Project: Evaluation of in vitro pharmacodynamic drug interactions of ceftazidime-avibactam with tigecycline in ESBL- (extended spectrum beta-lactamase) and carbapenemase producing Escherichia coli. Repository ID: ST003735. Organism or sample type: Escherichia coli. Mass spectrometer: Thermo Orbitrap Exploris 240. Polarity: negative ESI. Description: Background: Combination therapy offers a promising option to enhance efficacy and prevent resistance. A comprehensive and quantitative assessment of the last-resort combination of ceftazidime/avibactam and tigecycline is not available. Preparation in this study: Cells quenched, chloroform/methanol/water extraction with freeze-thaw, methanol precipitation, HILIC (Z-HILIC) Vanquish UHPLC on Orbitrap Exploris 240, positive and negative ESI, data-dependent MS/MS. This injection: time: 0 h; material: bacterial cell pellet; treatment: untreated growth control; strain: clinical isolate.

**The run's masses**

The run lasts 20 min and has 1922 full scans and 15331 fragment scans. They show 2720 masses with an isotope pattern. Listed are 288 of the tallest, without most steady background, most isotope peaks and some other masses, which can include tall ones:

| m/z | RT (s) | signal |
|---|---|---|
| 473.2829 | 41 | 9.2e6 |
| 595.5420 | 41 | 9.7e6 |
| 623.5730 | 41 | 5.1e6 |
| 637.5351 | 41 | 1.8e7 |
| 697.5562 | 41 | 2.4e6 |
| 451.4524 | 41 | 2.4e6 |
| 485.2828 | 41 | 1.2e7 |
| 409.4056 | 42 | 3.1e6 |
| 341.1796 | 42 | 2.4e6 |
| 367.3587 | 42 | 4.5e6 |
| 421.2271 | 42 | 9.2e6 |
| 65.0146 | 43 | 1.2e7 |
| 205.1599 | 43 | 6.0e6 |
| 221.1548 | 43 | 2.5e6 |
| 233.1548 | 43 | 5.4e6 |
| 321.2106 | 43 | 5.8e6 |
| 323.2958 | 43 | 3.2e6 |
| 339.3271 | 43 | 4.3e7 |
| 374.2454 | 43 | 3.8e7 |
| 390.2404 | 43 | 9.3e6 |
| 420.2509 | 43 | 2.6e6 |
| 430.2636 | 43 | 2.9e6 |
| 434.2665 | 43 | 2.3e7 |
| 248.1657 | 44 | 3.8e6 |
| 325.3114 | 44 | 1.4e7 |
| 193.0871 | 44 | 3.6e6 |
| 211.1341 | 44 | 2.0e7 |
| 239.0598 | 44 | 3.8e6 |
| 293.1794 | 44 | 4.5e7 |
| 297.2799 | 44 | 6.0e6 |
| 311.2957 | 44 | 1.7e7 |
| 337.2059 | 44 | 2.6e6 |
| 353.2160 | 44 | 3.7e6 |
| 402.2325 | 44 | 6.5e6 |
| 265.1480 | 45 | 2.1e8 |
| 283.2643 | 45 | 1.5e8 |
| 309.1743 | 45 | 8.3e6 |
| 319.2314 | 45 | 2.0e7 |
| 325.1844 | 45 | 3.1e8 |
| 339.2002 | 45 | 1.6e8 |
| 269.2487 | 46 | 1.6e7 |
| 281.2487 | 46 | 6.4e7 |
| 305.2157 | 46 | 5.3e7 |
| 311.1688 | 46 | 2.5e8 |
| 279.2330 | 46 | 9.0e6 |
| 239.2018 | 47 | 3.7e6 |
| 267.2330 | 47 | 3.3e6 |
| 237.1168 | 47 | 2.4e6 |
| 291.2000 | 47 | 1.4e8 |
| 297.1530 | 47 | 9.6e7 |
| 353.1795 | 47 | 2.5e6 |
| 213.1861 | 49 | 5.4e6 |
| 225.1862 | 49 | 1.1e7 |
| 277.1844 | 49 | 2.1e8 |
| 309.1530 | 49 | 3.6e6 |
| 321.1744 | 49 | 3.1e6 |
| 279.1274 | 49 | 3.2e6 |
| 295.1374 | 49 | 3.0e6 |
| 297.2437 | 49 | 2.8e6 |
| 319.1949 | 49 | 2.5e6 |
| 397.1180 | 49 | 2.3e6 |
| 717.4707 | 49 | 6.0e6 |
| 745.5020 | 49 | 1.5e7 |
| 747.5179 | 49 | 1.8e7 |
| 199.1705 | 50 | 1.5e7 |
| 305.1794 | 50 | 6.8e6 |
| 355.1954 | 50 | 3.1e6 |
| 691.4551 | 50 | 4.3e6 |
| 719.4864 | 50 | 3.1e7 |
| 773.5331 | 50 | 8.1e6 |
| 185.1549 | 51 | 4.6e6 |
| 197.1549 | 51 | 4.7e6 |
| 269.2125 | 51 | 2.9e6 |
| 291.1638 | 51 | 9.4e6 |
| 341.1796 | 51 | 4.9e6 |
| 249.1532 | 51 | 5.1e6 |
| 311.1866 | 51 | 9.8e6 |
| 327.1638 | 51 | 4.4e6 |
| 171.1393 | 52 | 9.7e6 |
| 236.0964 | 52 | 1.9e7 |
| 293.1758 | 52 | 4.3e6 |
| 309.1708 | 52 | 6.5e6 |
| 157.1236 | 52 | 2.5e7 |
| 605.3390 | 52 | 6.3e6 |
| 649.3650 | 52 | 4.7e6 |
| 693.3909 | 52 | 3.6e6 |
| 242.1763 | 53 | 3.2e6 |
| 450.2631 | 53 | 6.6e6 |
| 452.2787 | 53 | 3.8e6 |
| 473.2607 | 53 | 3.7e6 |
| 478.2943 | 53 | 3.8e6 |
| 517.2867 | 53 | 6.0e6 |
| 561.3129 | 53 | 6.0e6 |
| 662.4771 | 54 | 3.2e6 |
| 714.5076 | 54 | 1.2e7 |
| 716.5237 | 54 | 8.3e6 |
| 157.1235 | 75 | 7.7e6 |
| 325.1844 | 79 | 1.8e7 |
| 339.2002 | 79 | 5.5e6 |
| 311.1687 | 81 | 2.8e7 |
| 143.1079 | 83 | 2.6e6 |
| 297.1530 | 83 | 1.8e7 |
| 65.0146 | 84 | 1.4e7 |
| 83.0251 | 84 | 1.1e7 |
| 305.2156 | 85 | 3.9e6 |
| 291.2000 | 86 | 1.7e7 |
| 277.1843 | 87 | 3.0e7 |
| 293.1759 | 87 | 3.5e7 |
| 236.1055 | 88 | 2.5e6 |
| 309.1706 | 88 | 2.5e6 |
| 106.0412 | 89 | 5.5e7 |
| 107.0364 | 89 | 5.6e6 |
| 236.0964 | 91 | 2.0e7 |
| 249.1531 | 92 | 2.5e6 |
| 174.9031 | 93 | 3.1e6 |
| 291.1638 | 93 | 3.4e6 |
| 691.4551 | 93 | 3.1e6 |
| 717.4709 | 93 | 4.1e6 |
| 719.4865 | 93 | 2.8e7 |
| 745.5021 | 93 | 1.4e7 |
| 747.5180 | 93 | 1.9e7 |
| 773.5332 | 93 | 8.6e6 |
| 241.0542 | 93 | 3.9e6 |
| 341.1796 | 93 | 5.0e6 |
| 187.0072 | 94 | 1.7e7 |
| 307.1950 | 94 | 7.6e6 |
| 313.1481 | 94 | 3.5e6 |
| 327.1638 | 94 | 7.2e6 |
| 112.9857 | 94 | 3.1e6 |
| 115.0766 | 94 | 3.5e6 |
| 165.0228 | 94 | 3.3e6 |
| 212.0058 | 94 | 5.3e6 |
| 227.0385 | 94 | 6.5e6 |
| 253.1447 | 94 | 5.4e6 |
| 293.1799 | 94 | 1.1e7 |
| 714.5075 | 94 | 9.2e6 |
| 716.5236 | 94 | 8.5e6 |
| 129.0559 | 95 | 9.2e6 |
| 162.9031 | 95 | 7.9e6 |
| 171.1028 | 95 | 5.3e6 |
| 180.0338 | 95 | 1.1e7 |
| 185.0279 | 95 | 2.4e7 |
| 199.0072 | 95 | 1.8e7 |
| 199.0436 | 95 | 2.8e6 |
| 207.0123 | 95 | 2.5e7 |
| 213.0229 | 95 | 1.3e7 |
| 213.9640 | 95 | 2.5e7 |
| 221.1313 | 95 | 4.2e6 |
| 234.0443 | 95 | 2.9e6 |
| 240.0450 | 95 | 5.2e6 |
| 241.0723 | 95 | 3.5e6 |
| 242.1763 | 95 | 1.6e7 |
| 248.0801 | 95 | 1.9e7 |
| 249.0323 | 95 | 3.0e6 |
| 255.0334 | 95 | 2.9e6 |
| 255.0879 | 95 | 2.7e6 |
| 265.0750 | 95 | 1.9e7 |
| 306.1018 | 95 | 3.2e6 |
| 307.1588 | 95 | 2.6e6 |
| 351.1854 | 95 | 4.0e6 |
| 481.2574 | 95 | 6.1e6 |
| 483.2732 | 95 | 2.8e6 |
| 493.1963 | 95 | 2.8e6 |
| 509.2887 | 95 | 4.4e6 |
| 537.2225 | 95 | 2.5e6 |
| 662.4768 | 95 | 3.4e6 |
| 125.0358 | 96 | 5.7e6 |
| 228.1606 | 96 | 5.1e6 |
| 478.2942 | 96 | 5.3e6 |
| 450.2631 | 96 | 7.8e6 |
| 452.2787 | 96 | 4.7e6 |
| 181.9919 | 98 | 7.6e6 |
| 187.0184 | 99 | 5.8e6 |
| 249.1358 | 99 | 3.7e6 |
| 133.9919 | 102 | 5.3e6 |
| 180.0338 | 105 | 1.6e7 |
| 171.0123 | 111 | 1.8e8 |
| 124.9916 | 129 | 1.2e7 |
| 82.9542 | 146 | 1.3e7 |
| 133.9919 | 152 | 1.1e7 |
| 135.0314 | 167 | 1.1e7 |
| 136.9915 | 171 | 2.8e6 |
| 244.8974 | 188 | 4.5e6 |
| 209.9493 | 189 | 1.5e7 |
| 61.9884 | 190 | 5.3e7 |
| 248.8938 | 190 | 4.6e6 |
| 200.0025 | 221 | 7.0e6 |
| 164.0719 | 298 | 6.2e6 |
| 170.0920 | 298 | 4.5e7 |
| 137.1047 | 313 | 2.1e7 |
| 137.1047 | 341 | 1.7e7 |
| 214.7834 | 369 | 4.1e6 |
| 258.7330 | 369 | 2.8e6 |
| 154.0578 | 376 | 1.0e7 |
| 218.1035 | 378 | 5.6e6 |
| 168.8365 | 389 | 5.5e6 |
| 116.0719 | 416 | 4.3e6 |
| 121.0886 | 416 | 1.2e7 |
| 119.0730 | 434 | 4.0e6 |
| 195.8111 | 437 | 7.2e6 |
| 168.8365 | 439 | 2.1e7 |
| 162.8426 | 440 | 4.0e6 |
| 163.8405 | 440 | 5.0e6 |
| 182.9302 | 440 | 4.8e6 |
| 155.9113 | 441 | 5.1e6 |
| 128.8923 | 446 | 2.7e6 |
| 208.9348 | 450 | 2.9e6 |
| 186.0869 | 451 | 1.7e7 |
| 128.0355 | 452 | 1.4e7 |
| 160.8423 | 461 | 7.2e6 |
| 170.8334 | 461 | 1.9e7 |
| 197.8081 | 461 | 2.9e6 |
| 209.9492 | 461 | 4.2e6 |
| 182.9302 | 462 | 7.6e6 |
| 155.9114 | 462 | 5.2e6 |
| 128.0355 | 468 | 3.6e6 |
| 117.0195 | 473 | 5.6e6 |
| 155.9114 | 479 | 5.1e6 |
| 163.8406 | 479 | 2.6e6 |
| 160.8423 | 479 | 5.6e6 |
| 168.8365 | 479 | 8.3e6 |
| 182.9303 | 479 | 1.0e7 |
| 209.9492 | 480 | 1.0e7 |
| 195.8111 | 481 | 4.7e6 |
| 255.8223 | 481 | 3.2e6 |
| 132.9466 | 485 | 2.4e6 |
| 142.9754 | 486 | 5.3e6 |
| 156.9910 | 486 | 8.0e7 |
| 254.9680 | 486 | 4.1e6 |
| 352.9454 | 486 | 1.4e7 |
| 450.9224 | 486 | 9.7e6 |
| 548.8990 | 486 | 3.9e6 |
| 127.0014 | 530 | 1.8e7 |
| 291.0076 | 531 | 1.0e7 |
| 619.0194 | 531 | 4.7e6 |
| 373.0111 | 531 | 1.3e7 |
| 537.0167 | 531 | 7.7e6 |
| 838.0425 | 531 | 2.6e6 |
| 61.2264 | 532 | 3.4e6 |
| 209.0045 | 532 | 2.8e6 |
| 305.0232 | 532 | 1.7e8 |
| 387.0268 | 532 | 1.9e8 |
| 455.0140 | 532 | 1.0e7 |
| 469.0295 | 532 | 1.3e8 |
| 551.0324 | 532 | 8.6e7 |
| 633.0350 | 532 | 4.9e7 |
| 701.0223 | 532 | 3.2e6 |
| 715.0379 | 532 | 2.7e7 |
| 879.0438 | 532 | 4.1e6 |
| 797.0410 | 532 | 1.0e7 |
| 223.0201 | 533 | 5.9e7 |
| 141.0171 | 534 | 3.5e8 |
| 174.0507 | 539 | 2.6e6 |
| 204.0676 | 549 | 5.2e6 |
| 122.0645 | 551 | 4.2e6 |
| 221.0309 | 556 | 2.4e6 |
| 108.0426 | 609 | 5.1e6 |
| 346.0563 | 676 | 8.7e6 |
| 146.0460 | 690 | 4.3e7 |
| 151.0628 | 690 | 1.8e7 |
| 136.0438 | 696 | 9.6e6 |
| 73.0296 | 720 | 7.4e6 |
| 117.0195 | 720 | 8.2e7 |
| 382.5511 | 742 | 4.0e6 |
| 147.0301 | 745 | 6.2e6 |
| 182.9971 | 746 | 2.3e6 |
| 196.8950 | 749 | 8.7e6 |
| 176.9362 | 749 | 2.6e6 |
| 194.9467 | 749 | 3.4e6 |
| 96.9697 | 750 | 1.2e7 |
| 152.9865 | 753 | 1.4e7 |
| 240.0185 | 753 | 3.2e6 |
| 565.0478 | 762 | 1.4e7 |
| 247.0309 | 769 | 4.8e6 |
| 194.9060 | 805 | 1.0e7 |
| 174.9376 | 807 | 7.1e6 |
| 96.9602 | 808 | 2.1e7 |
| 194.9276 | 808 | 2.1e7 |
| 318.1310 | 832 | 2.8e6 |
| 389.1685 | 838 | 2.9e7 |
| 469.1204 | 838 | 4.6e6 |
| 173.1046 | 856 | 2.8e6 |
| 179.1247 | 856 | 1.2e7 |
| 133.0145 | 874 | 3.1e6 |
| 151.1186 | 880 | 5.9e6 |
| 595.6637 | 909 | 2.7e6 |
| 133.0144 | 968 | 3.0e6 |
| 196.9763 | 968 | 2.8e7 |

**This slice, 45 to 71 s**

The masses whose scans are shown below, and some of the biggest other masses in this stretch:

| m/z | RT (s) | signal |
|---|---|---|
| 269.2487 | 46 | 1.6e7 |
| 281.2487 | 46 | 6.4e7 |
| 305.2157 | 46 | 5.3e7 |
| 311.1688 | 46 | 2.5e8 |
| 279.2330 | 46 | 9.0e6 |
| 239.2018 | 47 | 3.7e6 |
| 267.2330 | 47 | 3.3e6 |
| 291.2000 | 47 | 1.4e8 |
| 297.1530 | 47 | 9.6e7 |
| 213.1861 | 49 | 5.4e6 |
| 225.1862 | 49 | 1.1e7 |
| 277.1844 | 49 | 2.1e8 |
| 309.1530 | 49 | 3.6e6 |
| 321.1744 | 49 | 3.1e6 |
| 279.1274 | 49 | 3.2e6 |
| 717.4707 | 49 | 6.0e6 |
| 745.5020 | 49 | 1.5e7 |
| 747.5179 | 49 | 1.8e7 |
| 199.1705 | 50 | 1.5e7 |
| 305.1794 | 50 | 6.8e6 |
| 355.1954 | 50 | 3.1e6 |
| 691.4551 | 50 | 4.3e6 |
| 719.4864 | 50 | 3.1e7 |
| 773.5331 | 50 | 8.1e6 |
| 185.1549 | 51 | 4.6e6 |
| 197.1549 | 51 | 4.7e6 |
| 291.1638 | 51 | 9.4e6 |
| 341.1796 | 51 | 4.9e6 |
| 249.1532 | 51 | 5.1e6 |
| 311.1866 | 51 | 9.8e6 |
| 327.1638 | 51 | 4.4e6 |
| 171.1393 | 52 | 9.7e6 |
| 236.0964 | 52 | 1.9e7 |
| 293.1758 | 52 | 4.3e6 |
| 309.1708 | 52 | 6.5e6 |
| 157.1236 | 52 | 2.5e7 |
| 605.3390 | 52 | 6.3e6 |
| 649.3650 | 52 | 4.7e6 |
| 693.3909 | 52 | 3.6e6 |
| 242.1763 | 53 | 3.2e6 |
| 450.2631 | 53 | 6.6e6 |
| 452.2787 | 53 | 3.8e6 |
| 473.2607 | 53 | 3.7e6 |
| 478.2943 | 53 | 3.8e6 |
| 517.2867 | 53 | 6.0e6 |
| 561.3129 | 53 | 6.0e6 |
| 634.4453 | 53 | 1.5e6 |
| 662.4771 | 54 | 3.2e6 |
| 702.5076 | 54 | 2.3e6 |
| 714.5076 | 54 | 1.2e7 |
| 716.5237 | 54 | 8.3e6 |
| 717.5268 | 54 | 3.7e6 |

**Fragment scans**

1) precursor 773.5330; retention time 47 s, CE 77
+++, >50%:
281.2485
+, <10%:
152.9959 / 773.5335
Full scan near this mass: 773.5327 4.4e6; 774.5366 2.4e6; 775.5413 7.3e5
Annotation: The fragments point to phosphatidylglycerol (or its isomer BMP): PG 18:1_18:1, C42H79O10P, [M-H]-. Double-bond positions are not determined.

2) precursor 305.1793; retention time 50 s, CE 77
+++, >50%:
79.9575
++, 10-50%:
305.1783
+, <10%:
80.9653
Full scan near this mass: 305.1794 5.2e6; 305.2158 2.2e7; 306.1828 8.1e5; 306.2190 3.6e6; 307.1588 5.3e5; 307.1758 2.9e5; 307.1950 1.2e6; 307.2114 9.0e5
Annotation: Ion formula probably C15H29O4S-. Estimated probability 0.60. The spectrum may be mixed.

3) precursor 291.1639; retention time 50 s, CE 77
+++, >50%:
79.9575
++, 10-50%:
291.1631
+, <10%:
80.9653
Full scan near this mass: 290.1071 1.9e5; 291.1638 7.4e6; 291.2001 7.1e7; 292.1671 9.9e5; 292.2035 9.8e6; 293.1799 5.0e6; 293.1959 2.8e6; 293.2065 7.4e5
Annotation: Composition C14H27O4S-; not identified further. Another ion of the same compound would help confirm this. Estimated probability 0.95.

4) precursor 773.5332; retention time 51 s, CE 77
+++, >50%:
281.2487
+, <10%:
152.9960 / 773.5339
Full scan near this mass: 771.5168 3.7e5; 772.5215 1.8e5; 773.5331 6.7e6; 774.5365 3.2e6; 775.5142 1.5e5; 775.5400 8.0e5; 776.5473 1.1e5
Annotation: The fragments point to phosphatidylglycerol (or its isomer BMP): PG 18:1_18:1, C42H79O10P, [M-H]-. Double-bond positions are not determined.

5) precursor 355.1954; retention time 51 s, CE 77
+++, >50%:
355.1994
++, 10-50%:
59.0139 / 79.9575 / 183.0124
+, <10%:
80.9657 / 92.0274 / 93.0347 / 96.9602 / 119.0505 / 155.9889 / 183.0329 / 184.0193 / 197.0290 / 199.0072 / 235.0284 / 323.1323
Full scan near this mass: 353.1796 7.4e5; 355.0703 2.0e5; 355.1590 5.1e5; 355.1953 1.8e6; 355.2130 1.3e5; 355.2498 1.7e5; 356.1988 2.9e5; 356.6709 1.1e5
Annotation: Tentative formulas, best first: C19H31O4S- 0.89.

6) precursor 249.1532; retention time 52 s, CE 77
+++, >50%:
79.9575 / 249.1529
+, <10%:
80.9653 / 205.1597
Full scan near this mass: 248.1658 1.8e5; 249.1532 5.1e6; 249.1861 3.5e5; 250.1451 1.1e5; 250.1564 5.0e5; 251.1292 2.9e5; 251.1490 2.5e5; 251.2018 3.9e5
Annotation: Tentatively 1-dodecanesulfonic acid, CCCCCCCCCCCCS(=O)(=O)O or a related isomer (C12H26O3S, [M-H]-). Estimated probability 0.56.

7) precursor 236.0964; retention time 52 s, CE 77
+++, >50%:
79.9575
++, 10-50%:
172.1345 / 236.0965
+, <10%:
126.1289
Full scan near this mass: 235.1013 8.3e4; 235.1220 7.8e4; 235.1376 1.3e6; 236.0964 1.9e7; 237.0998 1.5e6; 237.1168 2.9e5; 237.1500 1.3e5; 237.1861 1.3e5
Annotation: Likely formula C9H19NO4S ([M-H]-, ion C9H18NO4S-). Estimated probability 0.99.
Possible structures for C9H19NO4S [M-H]- (probability): (dibutylamino)-oxomethanesulfonic acid, CCCCN(CCCC)C(=O)S(=O)(=O)O 11%; other 89%

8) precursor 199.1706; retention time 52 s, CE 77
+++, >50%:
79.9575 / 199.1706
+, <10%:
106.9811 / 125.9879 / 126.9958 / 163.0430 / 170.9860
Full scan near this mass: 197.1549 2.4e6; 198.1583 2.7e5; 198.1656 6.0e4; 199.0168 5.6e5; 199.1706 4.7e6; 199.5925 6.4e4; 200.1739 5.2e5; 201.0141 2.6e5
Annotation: Composition C12H23O2-; not identified further.

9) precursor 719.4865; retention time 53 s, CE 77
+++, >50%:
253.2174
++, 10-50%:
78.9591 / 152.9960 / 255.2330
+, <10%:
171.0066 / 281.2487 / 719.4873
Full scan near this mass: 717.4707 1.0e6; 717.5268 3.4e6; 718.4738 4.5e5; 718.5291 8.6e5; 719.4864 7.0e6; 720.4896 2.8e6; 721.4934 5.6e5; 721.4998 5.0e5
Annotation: [M-H]- of PG 16:0_16:1, C38H73O10P (rule-based lipid annotation).

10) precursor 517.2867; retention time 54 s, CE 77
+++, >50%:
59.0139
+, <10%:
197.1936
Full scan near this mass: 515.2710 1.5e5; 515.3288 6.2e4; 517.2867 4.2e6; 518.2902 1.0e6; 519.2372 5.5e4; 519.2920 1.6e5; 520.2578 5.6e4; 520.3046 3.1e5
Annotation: Ion formula probably C22H45O13-. Estimated probability 0.58.
Possible structures for C22H46O13 [M-H]- (probability): OCCOCC(COCCO)(COCCO)COCC(COCCO)(COCCO)COCCO 12%; other 88%

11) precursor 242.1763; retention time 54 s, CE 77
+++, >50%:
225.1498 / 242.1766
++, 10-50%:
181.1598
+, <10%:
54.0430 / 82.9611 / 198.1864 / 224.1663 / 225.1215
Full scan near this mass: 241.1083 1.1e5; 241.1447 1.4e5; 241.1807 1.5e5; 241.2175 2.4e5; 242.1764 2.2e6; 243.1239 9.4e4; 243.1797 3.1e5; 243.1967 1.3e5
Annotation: Likely formula C13H25NO3 ([M-H]-, ion C13H24NO3-). Estimated probability 1.00.
Possible structures for C13H25NO3 [M-H]- (probability): 13-amino-13-oxotridecanoic acid, NC(=O)CCCCCCCCCCCC(=O)O (in silico) 17%; other 83%

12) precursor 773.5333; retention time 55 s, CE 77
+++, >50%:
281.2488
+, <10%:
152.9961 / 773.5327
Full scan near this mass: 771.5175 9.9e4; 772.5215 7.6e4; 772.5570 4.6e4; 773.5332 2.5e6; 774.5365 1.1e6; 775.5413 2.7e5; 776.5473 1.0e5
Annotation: phosphatidylglycerol (or its isomer BMP); PG 18:1_18:1; C42H79O10P; [M-H]-.

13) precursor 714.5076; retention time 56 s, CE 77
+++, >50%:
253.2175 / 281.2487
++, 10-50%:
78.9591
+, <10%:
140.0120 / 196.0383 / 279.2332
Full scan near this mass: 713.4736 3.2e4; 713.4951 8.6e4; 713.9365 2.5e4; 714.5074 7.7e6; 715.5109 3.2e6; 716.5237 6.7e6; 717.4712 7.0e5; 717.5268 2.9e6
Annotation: Level 3: PE 16:1_18:1 | C39H74NO8P | [M-H]-. Chain lengths come from the fragments; sn-positions and double-bond positions are open.

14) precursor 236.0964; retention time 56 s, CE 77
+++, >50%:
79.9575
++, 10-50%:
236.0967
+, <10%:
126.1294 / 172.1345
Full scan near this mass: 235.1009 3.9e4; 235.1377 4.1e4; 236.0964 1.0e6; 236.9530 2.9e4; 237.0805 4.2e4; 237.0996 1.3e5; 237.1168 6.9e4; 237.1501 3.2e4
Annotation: Likely formula C9H19NO4S ([M-H]-, ion C9H18NO4S-). Estimated probability 0.99.
Possible structures for C9H19NO4S [M-H]- (probability): (dibutylamino)-oxomethanesulfonic acid, CCCCN(CCCC)C(=O)S(=O)(=O)O 11%; other 89%

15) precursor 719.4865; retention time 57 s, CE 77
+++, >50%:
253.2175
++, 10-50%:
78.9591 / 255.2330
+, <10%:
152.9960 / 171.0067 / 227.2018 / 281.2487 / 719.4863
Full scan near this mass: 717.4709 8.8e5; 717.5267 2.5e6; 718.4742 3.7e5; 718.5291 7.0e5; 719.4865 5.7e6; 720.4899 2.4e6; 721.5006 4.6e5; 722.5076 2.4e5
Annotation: Lipid: PG 16:0_16:1 (C38H73O10P, [M-H]-).

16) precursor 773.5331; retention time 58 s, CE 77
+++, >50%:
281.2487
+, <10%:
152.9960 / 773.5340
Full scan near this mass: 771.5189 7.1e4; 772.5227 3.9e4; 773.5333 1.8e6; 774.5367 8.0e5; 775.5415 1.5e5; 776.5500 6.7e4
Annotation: phosphatidylglycerol (or its isomer BMP); PG 18:1_18:1; C42H79O10P; [M-H]-. Double-bond positions are not determined.

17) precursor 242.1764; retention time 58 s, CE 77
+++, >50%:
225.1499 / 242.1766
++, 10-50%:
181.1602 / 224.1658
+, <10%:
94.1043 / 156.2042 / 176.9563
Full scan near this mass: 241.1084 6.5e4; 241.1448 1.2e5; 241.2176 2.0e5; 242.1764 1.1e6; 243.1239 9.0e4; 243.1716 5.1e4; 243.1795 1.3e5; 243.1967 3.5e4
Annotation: Likely formula C13H25NO3 ([M-H]-, ion C13H24NO3-). Estimated probability 1.00.
Possible structures for C13H25NO3 [M-H]- (probability): 13-amino-13-oxotridecanoic acid, NC(=O)CCCCCCCCCCCC(=O)O (in silico) 17%; other 83%

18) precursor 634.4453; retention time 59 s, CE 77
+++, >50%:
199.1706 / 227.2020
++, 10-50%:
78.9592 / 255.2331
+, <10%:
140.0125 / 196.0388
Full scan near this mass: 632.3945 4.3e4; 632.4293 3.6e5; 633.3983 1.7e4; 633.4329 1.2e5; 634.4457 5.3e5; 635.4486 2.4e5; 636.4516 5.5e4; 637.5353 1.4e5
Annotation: Fragments are those of a phosphatidylethanolamine. Mass fits PE 28:0, C33H66NO8P, as [M-H]-. Only the total of carbons and double bonds is known.

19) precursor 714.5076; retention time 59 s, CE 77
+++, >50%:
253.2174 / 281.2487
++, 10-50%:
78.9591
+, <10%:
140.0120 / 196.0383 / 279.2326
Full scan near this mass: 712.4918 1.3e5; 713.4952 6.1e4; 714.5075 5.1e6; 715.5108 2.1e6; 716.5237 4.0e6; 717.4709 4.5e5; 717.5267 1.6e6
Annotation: The fragments point to phosphatidylethanolamine: PE 16:1_18:1, C39H74NO8P, [M-H]-.

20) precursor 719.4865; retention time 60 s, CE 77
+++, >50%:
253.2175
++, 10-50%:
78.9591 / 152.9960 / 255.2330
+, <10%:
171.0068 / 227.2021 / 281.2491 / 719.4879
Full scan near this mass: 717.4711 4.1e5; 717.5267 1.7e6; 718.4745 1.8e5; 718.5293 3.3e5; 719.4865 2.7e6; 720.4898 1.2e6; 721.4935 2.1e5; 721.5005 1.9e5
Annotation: phosphatidylglycerol (or its isomer BMP); PG 16:0_16:1; C38H73O10P; [M-H]-. Double-bond positions are not determined.

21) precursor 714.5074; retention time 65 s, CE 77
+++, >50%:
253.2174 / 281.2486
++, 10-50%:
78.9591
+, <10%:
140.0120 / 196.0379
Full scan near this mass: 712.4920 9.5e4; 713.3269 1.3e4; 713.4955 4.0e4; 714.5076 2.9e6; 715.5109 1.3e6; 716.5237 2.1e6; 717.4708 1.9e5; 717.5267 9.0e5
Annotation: phosphatidylethanolamine; PE 16:1_18:1; C39H74NO8P; [M-H]-. Double-bond positions are not determined.

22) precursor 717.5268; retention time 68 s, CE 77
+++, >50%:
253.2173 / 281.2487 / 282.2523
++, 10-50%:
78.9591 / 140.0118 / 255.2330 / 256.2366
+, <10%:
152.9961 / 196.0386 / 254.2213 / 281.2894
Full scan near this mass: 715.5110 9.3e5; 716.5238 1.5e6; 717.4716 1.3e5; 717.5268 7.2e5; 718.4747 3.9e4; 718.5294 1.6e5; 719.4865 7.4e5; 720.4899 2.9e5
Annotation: Probably PE 34:1, C39H76NO8P, as [M-H]-. What was isolated is the M+1 isotope of that ion. Estimated probability 0.79.

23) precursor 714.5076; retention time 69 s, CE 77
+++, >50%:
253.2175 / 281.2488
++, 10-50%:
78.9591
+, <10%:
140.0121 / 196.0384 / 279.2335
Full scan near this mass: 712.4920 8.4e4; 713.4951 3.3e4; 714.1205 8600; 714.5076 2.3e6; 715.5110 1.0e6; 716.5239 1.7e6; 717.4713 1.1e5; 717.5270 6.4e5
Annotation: Level 3: PE 16:1_18:1 | C39H74NO8P | [M-H]-.

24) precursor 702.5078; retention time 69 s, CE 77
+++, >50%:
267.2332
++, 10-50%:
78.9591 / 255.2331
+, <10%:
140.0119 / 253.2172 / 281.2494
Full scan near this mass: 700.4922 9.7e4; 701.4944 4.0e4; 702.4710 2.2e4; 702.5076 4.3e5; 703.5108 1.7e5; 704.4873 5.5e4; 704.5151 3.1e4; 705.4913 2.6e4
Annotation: Fragments are those of a phosphatidylethanolamine. Mass fits PE 16:0_17:1, C38H74NO8P, as [M-H]-.

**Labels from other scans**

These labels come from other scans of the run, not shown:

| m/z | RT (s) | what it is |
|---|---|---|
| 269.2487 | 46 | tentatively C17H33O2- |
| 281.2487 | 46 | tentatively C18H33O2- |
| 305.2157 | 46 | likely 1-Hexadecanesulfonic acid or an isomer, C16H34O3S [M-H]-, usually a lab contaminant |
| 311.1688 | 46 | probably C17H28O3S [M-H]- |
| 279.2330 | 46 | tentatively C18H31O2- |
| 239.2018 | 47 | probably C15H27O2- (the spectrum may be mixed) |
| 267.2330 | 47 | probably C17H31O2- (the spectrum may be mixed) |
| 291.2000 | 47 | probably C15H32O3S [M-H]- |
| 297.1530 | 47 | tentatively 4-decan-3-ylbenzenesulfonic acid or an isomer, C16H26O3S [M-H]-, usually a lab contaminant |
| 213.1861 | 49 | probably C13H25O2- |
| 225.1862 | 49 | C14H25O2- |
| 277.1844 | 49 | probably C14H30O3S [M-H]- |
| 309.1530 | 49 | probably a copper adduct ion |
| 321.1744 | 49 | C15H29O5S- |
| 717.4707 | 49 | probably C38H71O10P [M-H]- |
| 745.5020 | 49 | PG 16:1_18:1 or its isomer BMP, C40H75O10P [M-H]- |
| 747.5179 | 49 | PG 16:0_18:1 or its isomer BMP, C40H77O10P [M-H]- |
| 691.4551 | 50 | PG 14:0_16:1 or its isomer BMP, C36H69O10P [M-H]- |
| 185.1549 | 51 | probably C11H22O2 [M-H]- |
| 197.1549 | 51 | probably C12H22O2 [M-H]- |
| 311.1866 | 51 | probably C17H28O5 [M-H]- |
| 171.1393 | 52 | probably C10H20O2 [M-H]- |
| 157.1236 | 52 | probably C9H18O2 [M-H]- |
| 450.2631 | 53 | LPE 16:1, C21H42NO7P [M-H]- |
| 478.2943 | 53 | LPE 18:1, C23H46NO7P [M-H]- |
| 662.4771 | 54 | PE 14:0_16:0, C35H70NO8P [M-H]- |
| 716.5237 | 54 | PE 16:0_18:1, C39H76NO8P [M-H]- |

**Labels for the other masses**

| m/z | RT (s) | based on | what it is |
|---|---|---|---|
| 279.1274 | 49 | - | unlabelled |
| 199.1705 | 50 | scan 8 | probably C12H23O2- |
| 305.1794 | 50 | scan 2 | tentatively C15H29O4S- (the spectrum may be mixed) |
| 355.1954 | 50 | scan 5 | unlabelled |
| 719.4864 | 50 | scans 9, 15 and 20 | PG 16:0_16:1 or its isomer BMP, C38H73O10P [M-H]- |
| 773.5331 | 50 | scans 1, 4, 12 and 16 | PG 18:1_18:1 or its isomer BMP, C42H79O10P [M-H]- |
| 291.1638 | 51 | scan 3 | probably C14H27O4S- |
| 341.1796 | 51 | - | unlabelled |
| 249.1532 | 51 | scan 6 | tentatively 1-dodecanesulfonic acid or an isomer, C12H26O3S [M-H]-, usually a lab contaminant |
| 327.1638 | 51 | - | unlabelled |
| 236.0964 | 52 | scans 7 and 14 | probably C9H19NO4S [M-H]- |
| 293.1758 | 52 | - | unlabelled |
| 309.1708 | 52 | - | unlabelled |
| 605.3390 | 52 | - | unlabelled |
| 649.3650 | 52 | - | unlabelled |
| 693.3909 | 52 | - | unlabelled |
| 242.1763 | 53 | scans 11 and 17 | probably C13H25NO3 [M-H]- |
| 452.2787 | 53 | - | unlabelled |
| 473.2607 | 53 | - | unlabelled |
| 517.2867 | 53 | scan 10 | tentatively C22H45O13- |
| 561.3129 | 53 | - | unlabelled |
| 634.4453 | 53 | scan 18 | PE 28:0, C33H66NO8P [M-H]- |
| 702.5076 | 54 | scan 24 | PE 16:0_17:1, C38H74NO8P [M-H]- |
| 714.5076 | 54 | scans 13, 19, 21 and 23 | PE 16:1_18:1, C39H74NO8P [M-H]- |
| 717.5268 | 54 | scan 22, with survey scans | probably an isotope peak of 716.5237 |